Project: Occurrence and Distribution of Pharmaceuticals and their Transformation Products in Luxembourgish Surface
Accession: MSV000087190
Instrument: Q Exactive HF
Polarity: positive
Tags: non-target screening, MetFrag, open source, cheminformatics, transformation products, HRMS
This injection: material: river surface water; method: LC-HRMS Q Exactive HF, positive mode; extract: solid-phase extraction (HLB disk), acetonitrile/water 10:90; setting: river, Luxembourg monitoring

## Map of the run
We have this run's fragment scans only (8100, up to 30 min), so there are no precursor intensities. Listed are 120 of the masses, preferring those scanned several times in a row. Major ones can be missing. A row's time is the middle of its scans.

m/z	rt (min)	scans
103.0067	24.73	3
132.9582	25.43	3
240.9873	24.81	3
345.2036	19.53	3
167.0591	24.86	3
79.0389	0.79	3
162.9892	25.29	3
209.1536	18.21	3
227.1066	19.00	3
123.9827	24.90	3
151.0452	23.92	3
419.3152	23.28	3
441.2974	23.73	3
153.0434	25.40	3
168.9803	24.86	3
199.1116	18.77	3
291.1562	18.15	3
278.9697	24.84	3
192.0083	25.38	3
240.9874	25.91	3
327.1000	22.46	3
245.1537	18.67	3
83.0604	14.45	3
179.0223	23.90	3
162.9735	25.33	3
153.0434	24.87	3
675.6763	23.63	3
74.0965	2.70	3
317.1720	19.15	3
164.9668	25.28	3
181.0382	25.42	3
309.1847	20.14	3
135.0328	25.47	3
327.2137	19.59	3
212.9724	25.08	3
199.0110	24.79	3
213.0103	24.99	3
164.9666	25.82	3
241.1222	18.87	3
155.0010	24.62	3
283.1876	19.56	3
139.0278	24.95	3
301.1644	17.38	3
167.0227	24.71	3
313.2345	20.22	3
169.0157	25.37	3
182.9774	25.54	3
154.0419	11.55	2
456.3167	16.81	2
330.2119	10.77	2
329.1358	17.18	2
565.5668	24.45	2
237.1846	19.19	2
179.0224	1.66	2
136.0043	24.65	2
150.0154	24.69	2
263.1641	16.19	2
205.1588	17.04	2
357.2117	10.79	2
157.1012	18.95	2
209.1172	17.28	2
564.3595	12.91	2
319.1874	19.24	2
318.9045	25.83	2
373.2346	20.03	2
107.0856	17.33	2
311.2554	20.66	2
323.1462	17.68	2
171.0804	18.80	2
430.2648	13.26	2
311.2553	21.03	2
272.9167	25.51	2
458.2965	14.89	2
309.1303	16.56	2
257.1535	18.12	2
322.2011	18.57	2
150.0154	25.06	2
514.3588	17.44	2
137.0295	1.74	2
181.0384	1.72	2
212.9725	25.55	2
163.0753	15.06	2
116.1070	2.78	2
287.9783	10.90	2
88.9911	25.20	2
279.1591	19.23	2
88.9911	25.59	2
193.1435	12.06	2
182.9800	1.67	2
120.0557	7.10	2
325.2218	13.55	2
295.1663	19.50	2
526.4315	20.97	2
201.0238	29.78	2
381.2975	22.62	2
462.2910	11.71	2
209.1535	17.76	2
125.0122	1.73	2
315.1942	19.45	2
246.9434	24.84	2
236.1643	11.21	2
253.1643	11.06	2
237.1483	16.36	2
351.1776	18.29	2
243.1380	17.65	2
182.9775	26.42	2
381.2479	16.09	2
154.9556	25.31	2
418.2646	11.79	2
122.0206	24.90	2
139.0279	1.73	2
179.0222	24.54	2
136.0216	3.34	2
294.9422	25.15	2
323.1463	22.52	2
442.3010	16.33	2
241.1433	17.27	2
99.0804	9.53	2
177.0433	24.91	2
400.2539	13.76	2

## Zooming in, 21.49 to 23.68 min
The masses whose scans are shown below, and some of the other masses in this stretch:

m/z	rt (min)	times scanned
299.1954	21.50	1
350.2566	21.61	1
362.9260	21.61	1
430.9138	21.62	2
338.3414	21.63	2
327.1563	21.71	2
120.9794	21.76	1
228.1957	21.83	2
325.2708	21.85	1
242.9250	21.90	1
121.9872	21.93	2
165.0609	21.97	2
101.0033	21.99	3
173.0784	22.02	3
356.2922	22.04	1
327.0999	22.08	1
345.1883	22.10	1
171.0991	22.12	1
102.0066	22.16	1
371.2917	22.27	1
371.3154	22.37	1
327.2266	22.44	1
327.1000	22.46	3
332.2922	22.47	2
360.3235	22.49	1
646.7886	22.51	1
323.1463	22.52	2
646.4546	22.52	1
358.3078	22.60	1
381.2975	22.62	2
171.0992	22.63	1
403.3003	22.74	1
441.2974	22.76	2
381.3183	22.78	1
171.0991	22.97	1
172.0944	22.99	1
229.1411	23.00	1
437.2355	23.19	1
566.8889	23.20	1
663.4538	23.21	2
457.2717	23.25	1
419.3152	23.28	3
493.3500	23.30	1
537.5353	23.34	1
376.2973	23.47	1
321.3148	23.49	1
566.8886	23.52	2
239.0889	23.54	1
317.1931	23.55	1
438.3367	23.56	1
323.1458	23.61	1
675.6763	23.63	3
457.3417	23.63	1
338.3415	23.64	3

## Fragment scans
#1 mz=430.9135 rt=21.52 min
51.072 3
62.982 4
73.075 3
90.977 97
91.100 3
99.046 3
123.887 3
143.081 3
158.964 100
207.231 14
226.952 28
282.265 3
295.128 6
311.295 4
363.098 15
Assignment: Reads as salt cluster ion. Confidence 0.84.

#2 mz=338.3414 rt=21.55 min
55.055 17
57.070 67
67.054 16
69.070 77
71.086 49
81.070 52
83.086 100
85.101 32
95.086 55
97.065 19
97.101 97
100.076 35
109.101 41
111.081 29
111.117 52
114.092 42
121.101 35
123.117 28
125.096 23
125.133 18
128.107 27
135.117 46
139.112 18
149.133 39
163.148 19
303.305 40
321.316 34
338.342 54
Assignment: Ion C22H44NO+, likely [M+H]+ of C22H43NO; structure open. Confidence 0.95. Likely class: Fatty Acyls.
Assigned peaks: 338.342 C22H44NO+ (precursor); 321.316 C22H41O+ loss of NH3; 303.305 C22H39+ loss of H2O + NH3; 163.148 C12H19+; 149.133 C11H17+; 139.112 C9H15O+; 135.117 C10H15+; 128.107 C7H14NO+; 125.133 C9H17+; 125.096 C8H13O+; 123.117 C9H15+; 121.101 C9H13+; 114.092 C6H12NO+; 111.117 C8H15+; 111.081 C7H11O+; 109.101 C8H13+; 100.076 C5H10NO+; 97.101 C7H13+; 97.065 C6H9O+; 95.086 C7H11+; 85.101 C6H13+; 83.086 C6H11+; 81.070 C6H9+; 71.086 C5H11+; 69.070 C5H9+; 67.054 C5H7+; 57.070 C4H9+; 55.055 C4H7+

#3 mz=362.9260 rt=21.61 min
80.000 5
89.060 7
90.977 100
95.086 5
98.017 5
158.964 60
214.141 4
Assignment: Reads as salt cluster ion. Confidence 0.94.

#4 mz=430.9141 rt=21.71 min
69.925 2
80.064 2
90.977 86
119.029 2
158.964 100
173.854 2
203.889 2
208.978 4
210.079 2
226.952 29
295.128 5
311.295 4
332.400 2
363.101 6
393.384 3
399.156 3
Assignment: Reads as salt cluster ion. Confidence 0.84.

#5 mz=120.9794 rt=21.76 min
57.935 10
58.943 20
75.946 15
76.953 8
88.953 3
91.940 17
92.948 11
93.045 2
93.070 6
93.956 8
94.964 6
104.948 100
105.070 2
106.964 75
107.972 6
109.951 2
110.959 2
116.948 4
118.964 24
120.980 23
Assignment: Reads as inorganic or metal-containing ion. Confidence 0.80.

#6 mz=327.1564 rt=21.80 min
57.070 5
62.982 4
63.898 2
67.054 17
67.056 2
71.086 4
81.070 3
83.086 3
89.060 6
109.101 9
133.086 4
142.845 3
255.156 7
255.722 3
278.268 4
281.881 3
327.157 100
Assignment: Ion formula probably C18H24NaO4+. This scan alone may not settle the call. Confidence 0.75.
Ranked candidates for C18H24O4 [M+Na]+: O=C(CC1CC2CC1C1C3C=CC(C3)C21)OC1COCOC1, p=0.14; none of these, p=0.86
Assigned peaks: 327.157 C18H24NaO4+ (precursor); 109.101 C8H13+; 83.086 C6H11+; 81.070 C6H9+; 71.086 C5H11+; 67.054 C5H7+; 57.070 C4H9+

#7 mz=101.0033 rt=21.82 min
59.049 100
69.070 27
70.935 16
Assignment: Composition C2H6NaOS+; not identified further. Another ion of the same compound would help confirm this.

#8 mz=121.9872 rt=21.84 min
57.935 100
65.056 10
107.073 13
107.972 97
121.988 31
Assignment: Reads as inorganic or metal-containing ion. Confidence 0.80.

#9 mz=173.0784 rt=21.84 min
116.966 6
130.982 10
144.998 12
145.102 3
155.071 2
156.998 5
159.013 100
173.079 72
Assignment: Ion formula probably C6H14NaO4+. Another ion of the same compound would help confirm this. Much of the strong signal is not assigned to this ion.

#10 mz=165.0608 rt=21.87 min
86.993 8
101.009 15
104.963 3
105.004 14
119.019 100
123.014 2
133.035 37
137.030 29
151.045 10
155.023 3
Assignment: Reads as magnesium adduct ion (MgC4H13O5+). Confidence 0.94.

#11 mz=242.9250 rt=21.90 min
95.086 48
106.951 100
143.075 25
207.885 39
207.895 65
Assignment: Reads as inorganic or metal-containing ion. Confidence 0.65.

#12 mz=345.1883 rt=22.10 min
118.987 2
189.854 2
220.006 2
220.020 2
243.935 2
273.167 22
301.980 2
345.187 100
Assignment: Ion C15H30NaO7+, likely [M+Na]+ of C15H30O7; structure open. This scan alone may not settle the call. Confidence 0.91.
Ranked candidates for C15H30O7 [M+Na]+: CCCCOCCOCCOCCOCCOCCC(=O)O, p=0.45; CC(O)COC(C)COC(C)COC(C)COCCC(=O)O, p=0.03; none of these, p=0.52
Assigned peaks: 345.187 C15H30NaO7+ (precursor); 273.167 C12H26NaO5+ loss of C3H4O2

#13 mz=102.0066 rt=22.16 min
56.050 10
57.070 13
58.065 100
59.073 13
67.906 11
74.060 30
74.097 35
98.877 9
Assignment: Not annotated.

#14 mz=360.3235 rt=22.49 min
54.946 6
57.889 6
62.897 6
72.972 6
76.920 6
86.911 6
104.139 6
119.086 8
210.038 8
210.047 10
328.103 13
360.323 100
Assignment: Composition C22H43NNaO+; not identified further. Another ion of the same compound would help confirm this.

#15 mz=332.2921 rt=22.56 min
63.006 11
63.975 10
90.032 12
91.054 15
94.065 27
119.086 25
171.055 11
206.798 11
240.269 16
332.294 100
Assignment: Composition C20H39NNaO+; not identified further. Another ion of the same compound would help confirm this. Confidence 0.95.
Assigned peaks: 332.294 C20H39NNaO+ (precursor); 240.269 C16H34N+ loss of C4H5NaO; 119.086 C9H11+; 94.065 C6H8N+; 91.054 C7H7+; 90.032 C4H5NNa+

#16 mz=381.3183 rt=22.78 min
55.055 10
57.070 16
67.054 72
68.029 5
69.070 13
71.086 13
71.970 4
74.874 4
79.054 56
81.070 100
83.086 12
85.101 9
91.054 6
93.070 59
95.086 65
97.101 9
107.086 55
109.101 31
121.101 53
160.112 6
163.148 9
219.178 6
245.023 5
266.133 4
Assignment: By mass alone: 163.148 C12H19+, 160.112 C11H14N+, 121.101 C9H13+, 109.101 C8H13+, 107.086 C8H11+, 97.101 C7H13+, 95.086 C7H11+, 93.070 C7H9+, 91.054 C7H7+, 85.101 C6H13+, 83.086 C6H11+, 81.070 C6H9+, 79.054 C6H7+, 71.086 C5H11+, 69.070 C5H9+, 67.054 C5H7+, 57.070 C4H9+, 55.055 C4H7+. Tentative formulas, best first: C24H45OS+ 0.49.

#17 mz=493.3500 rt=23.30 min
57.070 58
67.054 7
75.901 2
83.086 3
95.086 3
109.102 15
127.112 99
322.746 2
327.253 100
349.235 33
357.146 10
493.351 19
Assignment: Ion formula probably C27H50NaO6+.
Assigned peaks: 493.351 C27H50NaO6+ (precursor); 349.235 C19H34NaO4+; 327.253 C19H35O4+; 127.112 C8H15O+; 109.102 C8H13+; 67.054 C5H7+; 57.070 C4H9+

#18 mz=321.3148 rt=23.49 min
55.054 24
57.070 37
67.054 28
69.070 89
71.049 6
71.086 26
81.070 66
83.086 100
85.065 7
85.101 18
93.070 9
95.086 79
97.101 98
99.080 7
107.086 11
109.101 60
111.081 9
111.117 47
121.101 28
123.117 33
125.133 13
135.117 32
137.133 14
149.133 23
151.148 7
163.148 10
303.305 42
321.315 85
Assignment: Composition C22H41O+; not identified further. Confidence 1.00. Likely class: Fatty Acyls. Possibly formed in the source.
Assigned peaks: 321.315 C22H41O+ (precursor); 303.305 C22H39+ loss of H2O; 163.148 C12H19+; 151.148 C11H19+; 149.133 C11H17+; 137.133 C10H17+; 135.117 C10H15+; 125.133 C9H17+; 123.117 C9H15+; 121.101 C9H13+; 111.117 C8H15+; 111.081 C7H11O+; 109.101 C8H13+; 107.086 C8H11+; 99.080 C6H11O+; 97.101 C7H13+; 95.086 C7H11+; 93.070 C7H9+; 85.101 C6H13+; 85.065 C5H9O+; 83.086 C6H11+; 81.070 C6H9+; 71.086 C5H11+; 71.049 C4H7O+; 69.070 C5H9+; 67.054 C5H7+; 57.070 C4H9+; 55.054 C4H7+

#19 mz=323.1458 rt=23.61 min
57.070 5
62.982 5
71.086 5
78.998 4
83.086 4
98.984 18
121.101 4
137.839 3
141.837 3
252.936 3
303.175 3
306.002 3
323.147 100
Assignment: Ion formula probably C15H24NaO6+. This scan alone may not settle the call. Confidence 0.67.
Assigned peaks: 323.147 C15H24NaO6+ (precursor); 121.101 C9H13+; 83.086 C6H11+; 71.086 C5H11+; 57.070 C4H9+

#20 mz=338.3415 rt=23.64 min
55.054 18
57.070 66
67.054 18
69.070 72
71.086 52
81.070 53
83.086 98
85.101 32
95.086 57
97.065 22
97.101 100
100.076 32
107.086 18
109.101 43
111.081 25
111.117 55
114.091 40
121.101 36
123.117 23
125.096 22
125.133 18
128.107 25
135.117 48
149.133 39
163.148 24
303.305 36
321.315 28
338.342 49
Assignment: Composition C22H44NO+; not identified further. Confidence 1.00. Likely class: Fatty Acyls. Possibly formed in the source.
Assigned peaks: 338.342 C22H44NO+ (precursor); 321.315 C22H41O+ loss of NH3; 303.305 C22H39+ loss of H2O + NH3; 163.148 C12H19+; 149.133 C11H17+; 135.117 C10H15+; 128.107 C7H14NO+; 125.133 C9H17+; 125.096 C8H13O+; 123.117 C9H15+; 121.101 C9H13+; 114.091 C6H12NO+; 111.117 C8H15+; 111.081 C7H11O+; 109.101 C8H13+; 107.086 C8H11+; 100.076 C5H10NO+; 97.101 C7H13+; 97.065 C6H9O+; 95.086 C7H11+; 85.101 C6H13+; 83.086 C6H11+; 81.070 C6H9+; 71.086 C5H11+; 69.070 C5H9+; 67.054 C5H7+; 57.070 C4H9+; 55.054 C4H7+

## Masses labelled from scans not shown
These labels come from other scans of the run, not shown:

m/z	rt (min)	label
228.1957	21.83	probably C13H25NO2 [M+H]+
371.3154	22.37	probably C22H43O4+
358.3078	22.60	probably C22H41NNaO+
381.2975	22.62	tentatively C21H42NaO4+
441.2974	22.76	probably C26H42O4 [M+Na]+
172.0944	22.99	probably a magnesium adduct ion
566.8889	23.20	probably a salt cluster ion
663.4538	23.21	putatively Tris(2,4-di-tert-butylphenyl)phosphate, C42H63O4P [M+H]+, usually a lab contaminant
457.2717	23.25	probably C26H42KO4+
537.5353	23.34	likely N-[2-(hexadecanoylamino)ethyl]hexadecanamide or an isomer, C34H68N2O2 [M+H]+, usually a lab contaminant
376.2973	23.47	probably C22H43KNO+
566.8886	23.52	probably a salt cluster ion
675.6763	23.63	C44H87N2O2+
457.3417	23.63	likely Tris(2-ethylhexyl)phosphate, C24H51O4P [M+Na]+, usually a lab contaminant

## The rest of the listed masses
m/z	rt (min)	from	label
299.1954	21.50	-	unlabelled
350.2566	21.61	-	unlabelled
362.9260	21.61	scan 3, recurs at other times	probably a salt cluster ion (perhaps background, or a peak's tail)
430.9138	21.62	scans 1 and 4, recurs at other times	probably a salt cluster ion (perhaps background, or a peak's tail)
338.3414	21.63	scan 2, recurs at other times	probably C22H43NO [M+H]+ (perhaps background, or a peak's tail)
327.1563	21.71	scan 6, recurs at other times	tentatively C18H24NaO4+ (perhaps background, or a peak's tail)
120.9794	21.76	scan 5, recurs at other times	probably an inorganic or metal-containing ion (perhaps background, or a peak's tail)
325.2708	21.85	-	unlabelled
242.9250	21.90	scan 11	probably an inorganic or metal-containing ion
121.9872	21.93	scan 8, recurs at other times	probably an inorganic or metal-containing ion (perhaps background, or a peak's tail)
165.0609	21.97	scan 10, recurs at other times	probably a magnesium adduct ion (perhaps background, or a peak's tail)
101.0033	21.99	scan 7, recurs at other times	probably C2H6NaOS+ (perhaps background, or a peak's tail)
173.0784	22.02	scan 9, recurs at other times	tentatively C6H14NaO4+ (the spectrum may be mixed) (perhaps background, or a peak's tail)
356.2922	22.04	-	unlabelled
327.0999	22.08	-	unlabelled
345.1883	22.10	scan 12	probably C15H30O7 [M+Na]+
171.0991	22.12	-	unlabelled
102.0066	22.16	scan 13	unlabelled
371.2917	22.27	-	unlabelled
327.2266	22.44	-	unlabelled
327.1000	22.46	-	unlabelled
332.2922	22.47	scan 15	probably C20H39NNaO+
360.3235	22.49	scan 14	probably C22H43NNaO+
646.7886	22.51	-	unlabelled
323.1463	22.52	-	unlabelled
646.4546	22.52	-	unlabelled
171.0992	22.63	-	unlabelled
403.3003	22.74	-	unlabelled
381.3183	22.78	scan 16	unlabelled
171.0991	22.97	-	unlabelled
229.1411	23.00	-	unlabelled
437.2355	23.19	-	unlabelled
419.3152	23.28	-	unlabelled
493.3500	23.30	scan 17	tentatively C27H50NaO6+
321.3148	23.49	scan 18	C22H41O+
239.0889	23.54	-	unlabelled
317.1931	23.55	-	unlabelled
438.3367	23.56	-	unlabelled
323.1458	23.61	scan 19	tentatively C15H24NaO6+
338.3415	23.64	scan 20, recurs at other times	C22H44NO+ (perhaps background, or a peak's tail)